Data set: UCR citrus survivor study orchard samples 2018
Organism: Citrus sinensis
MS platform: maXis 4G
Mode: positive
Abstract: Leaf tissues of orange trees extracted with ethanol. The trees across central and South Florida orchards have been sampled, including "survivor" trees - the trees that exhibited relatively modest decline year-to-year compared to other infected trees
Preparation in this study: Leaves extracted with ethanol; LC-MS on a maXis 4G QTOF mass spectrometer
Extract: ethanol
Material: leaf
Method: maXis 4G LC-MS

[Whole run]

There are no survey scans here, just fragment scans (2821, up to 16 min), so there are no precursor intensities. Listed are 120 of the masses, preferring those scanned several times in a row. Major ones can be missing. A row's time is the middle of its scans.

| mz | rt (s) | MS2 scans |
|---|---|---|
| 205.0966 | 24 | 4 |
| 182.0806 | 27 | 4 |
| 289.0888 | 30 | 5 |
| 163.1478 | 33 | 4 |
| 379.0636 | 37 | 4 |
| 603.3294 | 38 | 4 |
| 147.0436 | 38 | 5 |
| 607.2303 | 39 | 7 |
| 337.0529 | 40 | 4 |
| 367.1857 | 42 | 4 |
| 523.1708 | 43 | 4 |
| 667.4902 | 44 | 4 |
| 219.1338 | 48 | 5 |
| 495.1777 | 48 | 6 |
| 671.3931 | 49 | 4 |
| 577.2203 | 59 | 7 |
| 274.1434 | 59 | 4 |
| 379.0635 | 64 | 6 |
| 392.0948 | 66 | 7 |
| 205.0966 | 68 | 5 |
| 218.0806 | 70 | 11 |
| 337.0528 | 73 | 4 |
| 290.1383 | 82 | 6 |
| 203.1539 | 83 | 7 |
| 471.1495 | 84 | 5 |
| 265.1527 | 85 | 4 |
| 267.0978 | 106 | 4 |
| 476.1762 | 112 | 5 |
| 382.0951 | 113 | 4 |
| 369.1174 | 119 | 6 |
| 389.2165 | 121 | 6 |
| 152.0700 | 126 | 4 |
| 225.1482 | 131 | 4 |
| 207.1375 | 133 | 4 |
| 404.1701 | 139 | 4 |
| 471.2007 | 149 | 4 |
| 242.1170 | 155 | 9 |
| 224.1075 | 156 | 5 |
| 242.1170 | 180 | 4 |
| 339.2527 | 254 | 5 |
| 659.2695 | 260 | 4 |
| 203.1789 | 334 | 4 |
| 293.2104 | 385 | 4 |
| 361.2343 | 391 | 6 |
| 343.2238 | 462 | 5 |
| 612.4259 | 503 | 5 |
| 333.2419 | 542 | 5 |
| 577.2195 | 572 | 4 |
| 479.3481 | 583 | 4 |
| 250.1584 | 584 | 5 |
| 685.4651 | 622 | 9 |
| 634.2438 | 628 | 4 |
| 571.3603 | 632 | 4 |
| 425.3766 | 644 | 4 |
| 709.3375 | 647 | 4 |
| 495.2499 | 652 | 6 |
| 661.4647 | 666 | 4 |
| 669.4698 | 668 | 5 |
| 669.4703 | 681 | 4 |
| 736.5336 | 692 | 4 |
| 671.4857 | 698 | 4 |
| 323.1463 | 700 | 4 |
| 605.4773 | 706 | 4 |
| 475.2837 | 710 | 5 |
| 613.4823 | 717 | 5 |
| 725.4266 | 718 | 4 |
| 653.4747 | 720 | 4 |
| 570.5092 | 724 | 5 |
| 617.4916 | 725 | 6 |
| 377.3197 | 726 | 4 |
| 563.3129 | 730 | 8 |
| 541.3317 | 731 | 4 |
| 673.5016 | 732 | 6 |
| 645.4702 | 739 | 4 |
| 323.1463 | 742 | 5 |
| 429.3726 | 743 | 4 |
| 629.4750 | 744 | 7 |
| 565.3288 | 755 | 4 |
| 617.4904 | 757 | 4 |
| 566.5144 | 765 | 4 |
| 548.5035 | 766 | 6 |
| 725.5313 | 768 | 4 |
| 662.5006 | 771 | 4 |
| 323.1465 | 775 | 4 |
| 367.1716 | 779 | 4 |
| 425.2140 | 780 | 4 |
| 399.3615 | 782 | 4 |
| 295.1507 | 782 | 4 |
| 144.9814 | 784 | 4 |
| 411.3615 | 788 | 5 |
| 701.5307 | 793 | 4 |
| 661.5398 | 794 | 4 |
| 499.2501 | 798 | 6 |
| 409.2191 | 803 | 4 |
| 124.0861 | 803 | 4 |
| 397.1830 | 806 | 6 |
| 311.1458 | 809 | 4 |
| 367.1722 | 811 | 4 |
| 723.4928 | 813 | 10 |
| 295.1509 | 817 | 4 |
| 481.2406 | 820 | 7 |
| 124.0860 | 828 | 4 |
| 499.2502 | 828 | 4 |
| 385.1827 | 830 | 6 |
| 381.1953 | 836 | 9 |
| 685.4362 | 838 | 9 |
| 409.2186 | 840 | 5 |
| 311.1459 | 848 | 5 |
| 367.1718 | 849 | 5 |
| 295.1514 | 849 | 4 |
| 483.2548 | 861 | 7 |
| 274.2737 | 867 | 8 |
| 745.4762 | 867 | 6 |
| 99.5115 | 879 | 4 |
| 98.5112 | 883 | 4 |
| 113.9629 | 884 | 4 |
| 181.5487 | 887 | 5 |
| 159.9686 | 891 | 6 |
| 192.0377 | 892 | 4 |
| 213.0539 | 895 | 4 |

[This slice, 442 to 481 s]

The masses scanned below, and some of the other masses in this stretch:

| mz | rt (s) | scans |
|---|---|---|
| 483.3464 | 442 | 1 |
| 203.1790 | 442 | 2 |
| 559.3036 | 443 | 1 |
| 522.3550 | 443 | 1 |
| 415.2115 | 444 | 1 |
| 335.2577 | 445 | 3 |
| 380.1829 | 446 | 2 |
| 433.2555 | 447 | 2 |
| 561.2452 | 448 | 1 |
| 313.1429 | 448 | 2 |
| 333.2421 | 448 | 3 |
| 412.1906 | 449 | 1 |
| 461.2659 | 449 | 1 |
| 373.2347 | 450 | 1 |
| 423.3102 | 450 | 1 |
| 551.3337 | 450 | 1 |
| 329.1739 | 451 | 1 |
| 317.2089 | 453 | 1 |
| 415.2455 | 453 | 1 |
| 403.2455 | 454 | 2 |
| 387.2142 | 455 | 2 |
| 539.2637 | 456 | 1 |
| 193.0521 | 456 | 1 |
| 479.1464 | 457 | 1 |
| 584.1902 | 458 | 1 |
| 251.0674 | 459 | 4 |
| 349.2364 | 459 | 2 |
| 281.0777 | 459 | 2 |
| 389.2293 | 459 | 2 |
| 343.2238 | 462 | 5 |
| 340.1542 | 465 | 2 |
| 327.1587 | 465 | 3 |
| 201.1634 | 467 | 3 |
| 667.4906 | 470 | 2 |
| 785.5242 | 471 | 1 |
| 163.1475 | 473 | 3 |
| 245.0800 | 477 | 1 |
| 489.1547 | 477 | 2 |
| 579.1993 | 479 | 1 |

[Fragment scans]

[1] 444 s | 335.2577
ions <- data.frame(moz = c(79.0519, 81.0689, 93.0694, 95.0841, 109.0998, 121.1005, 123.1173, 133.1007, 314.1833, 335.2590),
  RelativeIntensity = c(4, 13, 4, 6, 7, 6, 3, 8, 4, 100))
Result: By mass alone: 133.1007 C10H13+, 121.1005 C9H13+, 93.0694 C7H9+, 81.0689 C6H9+.

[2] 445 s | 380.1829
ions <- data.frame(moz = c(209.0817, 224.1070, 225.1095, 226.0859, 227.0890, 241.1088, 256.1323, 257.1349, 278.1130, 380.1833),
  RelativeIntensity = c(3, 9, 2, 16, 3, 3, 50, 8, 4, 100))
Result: C21H27NNaO4+; most likely C21H27NO4 as [M+Na]+. No structure assigned. Likely class: Quinolines and derivatives.
Assigned peaks: m/z 224.1070 C15H14NO+; m/z 226.0859 C14H12NO2+; m/z 256.1323 C16H18NO2+; m/z 278.1130 C16H17NNaO2+; m/z 380.1833 C21H27NNaO4+ precursor

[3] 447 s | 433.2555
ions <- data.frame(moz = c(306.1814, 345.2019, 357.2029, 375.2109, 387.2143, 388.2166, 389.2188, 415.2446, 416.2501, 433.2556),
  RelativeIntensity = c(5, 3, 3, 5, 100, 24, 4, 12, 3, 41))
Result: C23H38NaO6+; most likely C23H38O6 as [M+Na]+. No structure assigned.

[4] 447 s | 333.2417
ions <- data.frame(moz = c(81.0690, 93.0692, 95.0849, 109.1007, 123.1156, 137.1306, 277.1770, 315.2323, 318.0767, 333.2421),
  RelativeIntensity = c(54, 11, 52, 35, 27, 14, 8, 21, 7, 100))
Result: C21H33O3+; most likely C21H32O3 as [M+H]+. No structure assigned.
Assigned peaks: m/z 81.0690 C6H9+; m/z 93.0692 C7H9+; m/z 95.0849 C7H11+; m/z 109.1007 C8H13+; m/z 123.1156 C9H15+; m/z 333.2421 C21H33O3+ precursor

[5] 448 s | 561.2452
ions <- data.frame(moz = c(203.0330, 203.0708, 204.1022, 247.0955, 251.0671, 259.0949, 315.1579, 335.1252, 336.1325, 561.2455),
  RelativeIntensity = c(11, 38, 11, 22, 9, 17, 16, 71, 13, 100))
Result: Ion formula probably C31H38NaO8+. A better scan would help confirm this.
Assigned peaks: m/z 203.0330 C11H7O4+; m/z 247.0955 C14H15O4+; m/z 251.0671 C14H12NaO3+; m/z 259.0949 C15H15O4+; m/z 315.1579 C19H23O4+; m/z 561.2455 C31H38NaO8+ precursor

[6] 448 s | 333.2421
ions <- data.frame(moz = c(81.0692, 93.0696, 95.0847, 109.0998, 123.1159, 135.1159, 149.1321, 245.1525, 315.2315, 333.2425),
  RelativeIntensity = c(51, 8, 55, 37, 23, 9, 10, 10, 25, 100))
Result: C21H33O3+; most likely C21H32O3 as [M+H]+. No structure assigned.
Assigned peaks: m/z 81.0692 C6H9+; m/z 93.0696 C7H9+; m/z 95.0847 C7H11+; m/z 109.0998 C8H13+; m/z 123.1159 C9H15+; m/z 135.1159 C10H15+; m/z 149.1321 C11H17+; m/z 245.1525 C16H21O2+; m/z 315.2315 C21H31O2+; m/z 333.2425 C21H33O3+ precursor

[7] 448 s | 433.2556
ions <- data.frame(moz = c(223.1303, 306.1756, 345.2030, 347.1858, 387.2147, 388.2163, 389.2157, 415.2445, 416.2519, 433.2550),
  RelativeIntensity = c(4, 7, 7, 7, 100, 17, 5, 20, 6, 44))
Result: Losses from the precursor: H2O to 415.2445, C2H6O to 387.2147.

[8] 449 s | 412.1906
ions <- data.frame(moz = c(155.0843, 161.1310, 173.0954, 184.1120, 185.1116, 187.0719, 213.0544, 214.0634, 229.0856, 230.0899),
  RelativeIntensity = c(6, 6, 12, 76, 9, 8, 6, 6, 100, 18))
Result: By mass alone: 161.1310 C12H17+, 155.0843 C12H11+.

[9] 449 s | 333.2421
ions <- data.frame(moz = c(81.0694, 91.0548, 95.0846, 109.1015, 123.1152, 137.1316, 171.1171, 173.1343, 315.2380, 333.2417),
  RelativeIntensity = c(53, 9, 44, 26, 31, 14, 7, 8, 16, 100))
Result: The ion is C21H33O3+. A better scan would help confirm this.
Assigned peaks: m/z 81.0694 C6H9+; m/z 95.0846 C7H11+; m/z 109.1015 C8H13+; m/z 137.1316 C10H17+; m/z 333.2417 C21H33O3+ precursor
Ranked candidates for C21H32O3 [M+H]+: Methoxycoronarin D, C=C1CCC2C(C)(C)CCCC2(C)C1CC=C1CC(OC)OC1=O (0.13); oxymetholone, CC12CC(=CO)C(=O)CC1CCC1C2CCC2(C)C1CCC2(C)O (0.05); something else (0.82)

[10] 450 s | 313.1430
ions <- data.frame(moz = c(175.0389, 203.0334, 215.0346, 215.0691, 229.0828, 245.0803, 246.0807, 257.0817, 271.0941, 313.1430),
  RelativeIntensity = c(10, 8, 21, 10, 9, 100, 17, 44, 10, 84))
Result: C19H21O4+; most likely C19H20O4 as [M+H]+. No structure assigned.
Assigned peaks: m/z 175.0389 C10H7O3+; m/z 203.0334 C11H7O4+; m/z 215.0691 C13H11O3+; m/z 245.0803 C14H13O4+; m/z 271.0941 C16H15O4+; m/z 313.1430 C19H21O4+ precursor

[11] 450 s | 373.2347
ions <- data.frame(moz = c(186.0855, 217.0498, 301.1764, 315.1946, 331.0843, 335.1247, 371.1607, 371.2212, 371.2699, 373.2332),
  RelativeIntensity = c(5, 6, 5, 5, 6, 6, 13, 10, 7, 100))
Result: No annotation.

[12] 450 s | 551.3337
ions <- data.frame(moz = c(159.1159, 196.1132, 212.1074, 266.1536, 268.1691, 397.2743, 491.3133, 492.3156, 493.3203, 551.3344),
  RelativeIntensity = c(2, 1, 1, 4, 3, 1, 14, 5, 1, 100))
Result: C32H48NaO6+; most likely C32H48O6 as [M+Na]+. No structure assigned.
Assigned peaks: m/z 159.1159 C12H15+; m/z 551.3344 C32H48NaO6+ precursor

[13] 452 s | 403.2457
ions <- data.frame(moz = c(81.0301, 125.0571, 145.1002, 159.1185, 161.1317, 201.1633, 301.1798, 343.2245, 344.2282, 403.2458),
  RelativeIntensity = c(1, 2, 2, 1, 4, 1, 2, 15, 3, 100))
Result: C22H36NaO5+; most likely C22H36O5 as [M+Na]+. No structure assigned. Likely class: Prenol lipids.
Assigned peaks: m/z 81.0301 C3H6NaO+; m/z 125.0571 C5H10NaO2+; m/z 145.1002 C11H13+; m/z 161.1317 C12H17+; m/z 201.1633 C15H21+; m/z 301.1798 C19H25O3+; m/z 343.2245 C22H31O3+; m/z 403.2458 C22H36NaO5+ precursor

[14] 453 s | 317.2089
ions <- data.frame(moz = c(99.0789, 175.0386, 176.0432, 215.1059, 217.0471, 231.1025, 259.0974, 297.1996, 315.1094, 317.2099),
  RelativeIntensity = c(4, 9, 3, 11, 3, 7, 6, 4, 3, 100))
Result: Unassigned.

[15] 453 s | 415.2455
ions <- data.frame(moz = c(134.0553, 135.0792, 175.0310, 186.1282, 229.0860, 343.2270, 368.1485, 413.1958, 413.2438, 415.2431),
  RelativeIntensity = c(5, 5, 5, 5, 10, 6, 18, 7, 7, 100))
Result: Unassigned.

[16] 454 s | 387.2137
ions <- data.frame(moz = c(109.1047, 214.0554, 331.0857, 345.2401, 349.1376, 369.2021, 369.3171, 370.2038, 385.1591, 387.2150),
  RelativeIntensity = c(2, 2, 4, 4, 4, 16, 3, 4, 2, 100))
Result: Losses from the precursor: H2O to 369.2021.

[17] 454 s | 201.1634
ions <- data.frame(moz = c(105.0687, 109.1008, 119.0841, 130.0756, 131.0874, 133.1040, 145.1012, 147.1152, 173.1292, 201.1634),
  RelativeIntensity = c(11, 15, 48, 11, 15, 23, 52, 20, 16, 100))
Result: The ion is C15H21+.

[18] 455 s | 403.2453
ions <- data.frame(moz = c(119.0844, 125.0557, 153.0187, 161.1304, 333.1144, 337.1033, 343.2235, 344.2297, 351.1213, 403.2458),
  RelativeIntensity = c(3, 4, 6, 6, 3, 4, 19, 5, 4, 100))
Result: The ion is C22H36NaO5+. A better scan would help confirm this.

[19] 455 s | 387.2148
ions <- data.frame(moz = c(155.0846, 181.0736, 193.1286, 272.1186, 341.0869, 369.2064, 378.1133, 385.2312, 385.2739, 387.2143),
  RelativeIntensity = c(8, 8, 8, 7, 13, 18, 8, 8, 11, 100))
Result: Ion formula probably C21H32NaO5+. A better scan would help confirm this.

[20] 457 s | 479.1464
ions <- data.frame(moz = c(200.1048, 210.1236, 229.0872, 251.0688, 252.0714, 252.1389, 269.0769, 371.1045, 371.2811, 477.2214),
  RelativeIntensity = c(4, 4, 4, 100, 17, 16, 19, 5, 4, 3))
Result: Ion formula probably C28H24NaO6+. A better scan would help confirm this.
Assigned peaks: m/z 251.0688 C16H11O3+; m/z 269.0769 C14H14NaO4+; m/z 371.1045 C27H15O2+

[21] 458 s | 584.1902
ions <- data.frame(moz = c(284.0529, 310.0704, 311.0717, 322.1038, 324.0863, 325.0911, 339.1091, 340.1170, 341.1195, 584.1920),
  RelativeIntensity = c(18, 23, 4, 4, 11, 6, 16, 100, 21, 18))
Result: Tentatively Cn1c2c(OC3c4c(ccc5ccc(=O)oc45)OC(C)(C)C3O)c(O)ccc2c(=O)c2c(O)cc3c(c21)C=CC(C)(C)O3 or a related isomer (C33H29NO9, [M+H]+). Likely class: Quinolines and derivatives.
Assigned peaks: m/z 284.0529 C15H10NO5+; m/z 310.0704 C17H12NO5+; m/z 324.0863 C18H14NO5+; m/z 325.0911 C15H17O8+; m/z 339.1091 C19H17NO5+•; m/z 340.1170 C19H18NO5+; m/z 584.1920 C33H30NO9+ precursor
Ranked candidates for C33H29NO9 [M+H]+: Cn1c2c(OC3c4c(ccc5ccc(=O)oc45)OC(C)(C)C3O)c(O)ccc2c(=O)c2c(O)cc3c(c21)C=CC(C)(C)O3 (0.41); something else (0.59)

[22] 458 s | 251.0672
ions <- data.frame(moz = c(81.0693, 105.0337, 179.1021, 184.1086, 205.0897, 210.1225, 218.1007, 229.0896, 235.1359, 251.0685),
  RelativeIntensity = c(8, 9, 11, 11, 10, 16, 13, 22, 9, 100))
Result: By mass alone: 81.0693 C6H9+.

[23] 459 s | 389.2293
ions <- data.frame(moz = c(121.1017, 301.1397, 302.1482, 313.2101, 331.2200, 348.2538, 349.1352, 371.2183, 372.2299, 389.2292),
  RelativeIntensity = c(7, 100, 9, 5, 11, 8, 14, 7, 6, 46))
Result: Ion formula probably C21H34NaO5+.
Assigned peaks: m/z 301.1397 C16H22NaO4+; m/z 371.2183 C21H32NaO4+; m/z 389.2292 C21H34NaO5+ precursor
Ranked candidates for C21H34O5 [M+Na]+: CC12CCC(O)CC1CCC1C2C(O)CC2(C)C1CCC2(O)C(=O)CO (0.11); something else (0.89)

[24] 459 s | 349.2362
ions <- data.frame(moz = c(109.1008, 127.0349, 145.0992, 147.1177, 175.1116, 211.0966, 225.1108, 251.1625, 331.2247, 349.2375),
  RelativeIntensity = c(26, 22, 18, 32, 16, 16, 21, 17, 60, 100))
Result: C21H33O4+; most likely C21H32O4 as [M+H]+. No structure assigned.

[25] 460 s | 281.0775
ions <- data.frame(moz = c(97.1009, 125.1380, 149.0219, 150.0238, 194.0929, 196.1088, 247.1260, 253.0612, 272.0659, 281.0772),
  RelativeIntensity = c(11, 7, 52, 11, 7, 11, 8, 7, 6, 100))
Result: Ion formula probably C15H14NaO4+.

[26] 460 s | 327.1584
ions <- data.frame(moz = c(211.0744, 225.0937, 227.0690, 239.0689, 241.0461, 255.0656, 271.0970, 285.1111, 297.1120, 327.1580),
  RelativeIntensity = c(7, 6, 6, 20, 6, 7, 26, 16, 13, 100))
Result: C20H23O4+; most likely C20H22O4 as [M+H]+. No structure assigned.
Assigned peaks: m/z 211.0744 C14H11O2+; m/z 227.0690 C14H11O3+; m/z 239.0689 C15H11O3+; m/z 285.1111 C17H17O4+; m/z 297.1120 C18H17O4+
Ranked candidates for C20H22O4 [M+H]+: Dentatin, C=CC(C)(C)c1c2c(c(OC)c3ccc(=O)oc13)C=CC(C)(C)O2 (0.29); C=CC(C)(C)c1c(OC)c2c(c3ccc(=O)oc13)OC(C)(C)C=C2 (0.17); something else (0.54)

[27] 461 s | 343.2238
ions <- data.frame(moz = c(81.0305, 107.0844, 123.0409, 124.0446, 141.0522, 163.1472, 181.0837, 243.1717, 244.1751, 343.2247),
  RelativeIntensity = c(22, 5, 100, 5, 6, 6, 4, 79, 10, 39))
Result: C20H32NaO3+; most likely C20H32O3 as [M+Na]+. No structure assigned. Likely class: Prenol lipids.
Assigned peaks: m/z 81.0305 C3H6NaO+; m/z 107.0844 C8H11+; m/z 123.0409 C5H8NaO2+; m/z 141.0522 C5H10NaO3+; m/z 163.1472 C12H19+; m/z 181.0837 C8H14NaO3+; m/z 243.1717 C15H24NaO+; m/z 343.2247 C20H32NaO3+ precursor

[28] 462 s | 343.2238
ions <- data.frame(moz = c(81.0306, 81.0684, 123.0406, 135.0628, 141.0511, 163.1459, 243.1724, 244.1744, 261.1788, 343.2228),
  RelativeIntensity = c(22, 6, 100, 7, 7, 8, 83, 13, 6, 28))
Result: C20H32NaO3+; most likely C20H32O3 as [M+Na]+. No structure assigned. Likely class: Prenol lipids.
Assigned peaks: m/z 81.0306 C3H6NaO+; m/z 123.0406 C5H8NaO2+; m/z 141.0511 C5H10NaO3+; m/z 243.1724 C17H23O+; m/z 343.2228 C20H32NaO3+ precursor

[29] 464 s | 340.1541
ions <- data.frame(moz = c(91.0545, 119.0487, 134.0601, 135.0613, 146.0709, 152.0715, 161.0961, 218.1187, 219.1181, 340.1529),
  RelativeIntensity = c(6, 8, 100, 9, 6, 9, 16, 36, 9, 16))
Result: Ion formula probably C20H22NO4+.
Assigned peaks: m/z 91.0545 C7H7+; m/z 119.0487 C8H7O+; m/z 134.0601 C8H8NO+; m/z 161.0961 C11H13O+; m/z 340.1529 C20H22NO4+ precursor

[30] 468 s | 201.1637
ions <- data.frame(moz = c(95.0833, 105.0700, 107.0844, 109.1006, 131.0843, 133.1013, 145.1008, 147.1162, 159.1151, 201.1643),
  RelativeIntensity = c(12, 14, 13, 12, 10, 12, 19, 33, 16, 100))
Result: The ion is C15H21+.
Assigned peaks: m/z 105.0700 C8H9+; m/z 107.0844 C8H11+; m/z 109.1006 C8H13+; m/z 131.0843 C10H11+; m/z 133.1013 C10H13+; m/z 145.1008 C11H13+; m/z 147.1162 C11H15+; m/z 159.1151 C12H15+; m/z 201.1643 C15H21+ precursor
Ranked candidates for C15H22O [M+H-H2O]+: Nootkatone, C=C(C)C1CCC2=CC(=O)CC(C)C2(C)C1 (0.24); something else (0.76)

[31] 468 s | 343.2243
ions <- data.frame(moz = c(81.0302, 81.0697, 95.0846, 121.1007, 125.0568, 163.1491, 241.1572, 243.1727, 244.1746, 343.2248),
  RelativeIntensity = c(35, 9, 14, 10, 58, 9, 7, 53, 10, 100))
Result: C20H32NaO3+; most likely C20H32O3 as [M+Na]+. No structure assigned.
Assigned peaks: m/z 81.0302 C3H6NaO+; m/z 81.0697 C6H9+; m/z 95.0846 C7H11+; m/z 121.1007 C9H13+; m/z 125.0568 C5H10NaO2+; m/z 241.1572 C17H21O+; m/z 243.1727 C17H23O+; m/z 343.2248 C20H32NaO3+ precursor

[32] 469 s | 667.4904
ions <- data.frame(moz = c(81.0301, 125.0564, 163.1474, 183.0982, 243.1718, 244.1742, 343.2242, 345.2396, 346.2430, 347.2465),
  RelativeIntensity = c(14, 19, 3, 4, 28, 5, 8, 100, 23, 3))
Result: Ion formula probably C40H68NaO6+.
Assigned peaks: m/z 81.0301 C3H6NaO+; m/z 125.0564 C5H10NaO2+; m/z 183.0982 C8H16NaO3+; m/z 243.1718 C15H24NaO+

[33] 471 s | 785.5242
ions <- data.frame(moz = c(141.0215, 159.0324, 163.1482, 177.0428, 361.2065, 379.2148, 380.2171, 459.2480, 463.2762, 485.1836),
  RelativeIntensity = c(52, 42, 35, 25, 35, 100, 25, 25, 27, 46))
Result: No annotation.

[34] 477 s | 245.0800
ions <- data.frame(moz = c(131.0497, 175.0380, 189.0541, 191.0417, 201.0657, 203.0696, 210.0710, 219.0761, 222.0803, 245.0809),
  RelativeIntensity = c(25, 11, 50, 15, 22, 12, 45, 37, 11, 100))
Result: The ion is C14H13O4+.

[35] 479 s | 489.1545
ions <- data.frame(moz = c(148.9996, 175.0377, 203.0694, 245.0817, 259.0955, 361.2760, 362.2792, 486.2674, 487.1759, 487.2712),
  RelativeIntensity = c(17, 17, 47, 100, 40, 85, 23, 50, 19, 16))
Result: Ion formula probably C28H25O8+. A better scan would help confirm this. Some main peaks are unassigned, so the spectrum may be mixed.

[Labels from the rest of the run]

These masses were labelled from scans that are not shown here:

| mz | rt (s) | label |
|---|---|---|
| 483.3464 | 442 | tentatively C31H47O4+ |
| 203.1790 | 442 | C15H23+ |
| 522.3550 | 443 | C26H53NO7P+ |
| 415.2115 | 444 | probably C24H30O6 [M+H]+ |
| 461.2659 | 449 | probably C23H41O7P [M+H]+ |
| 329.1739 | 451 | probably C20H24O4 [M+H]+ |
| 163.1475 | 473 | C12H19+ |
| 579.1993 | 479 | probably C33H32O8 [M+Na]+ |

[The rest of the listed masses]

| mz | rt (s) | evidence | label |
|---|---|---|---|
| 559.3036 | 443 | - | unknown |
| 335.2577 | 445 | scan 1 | unknown |
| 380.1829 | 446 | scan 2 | probably C21H27NO4 [M+Na]+ |
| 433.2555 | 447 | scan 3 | probably C23H38O6 [M+Na]+ |
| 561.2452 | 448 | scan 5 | tentatively C31H38NaO8+ |
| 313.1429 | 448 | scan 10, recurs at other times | probably C19H20O4 [M+H]+ (perhaps background, or a peak's tail) |
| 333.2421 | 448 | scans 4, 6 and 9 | probably C21H32O3 [M+H]+ |
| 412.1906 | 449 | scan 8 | unknown |
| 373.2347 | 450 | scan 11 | unknown |
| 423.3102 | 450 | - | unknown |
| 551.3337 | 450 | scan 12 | probably C32H48O6 [M+Na]+ |
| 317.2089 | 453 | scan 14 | unknown |
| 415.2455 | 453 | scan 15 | unknown |
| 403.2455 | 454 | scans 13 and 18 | probably C22H36O5 [M+Na]+ |
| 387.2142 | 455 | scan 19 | tentatively C21H32NaO5+ |
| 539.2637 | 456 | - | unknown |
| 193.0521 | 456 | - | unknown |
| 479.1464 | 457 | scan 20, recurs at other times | tentatively C28H24NaO6+ (perhaps background, or a peak's tail) |
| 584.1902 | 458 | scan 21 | tentatively Cn1c2c(OC3c4c(ccc5ccc(=O)oc45)OC(C)(C)C3O)c(O)ccc2c(=O)c2c(O)cc3c(c21)C=CC(C)(C)O3 or an isomer, C33H29NO9 [M+H]+ |
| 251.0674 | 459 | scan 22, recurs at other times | unknown (perhaps background, or a peak's tail) |
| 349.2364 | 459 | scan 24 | probably C21H32O4 [M+H]+ |
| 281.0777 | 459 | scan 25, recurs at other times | tentatively C15H14NaO4+ (perhaps background, or a peak's tail) |
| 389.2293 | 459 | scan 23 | tentatively C21H34NaO5+ |
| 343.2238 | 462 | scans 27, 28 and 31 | probably C20H32O3 [M+Na]+ |
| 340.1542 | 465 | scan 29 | tentatively C20H22NO4+ |
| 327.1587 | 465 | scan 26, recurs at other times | probably C20H22O4 [M+H]+ (perhaps background, or a peak's tail) |
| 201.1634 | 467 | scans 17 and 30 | probably C15H21+ |
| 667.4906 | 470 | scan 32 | tentatively C40H68NaO6+ |
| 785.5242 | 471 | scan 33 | unknown |
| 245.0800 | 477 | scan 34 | probably C14H13O4+ |
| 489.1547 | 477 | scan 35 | tentatively C28H25O8+ (the spectrum may be mixed) |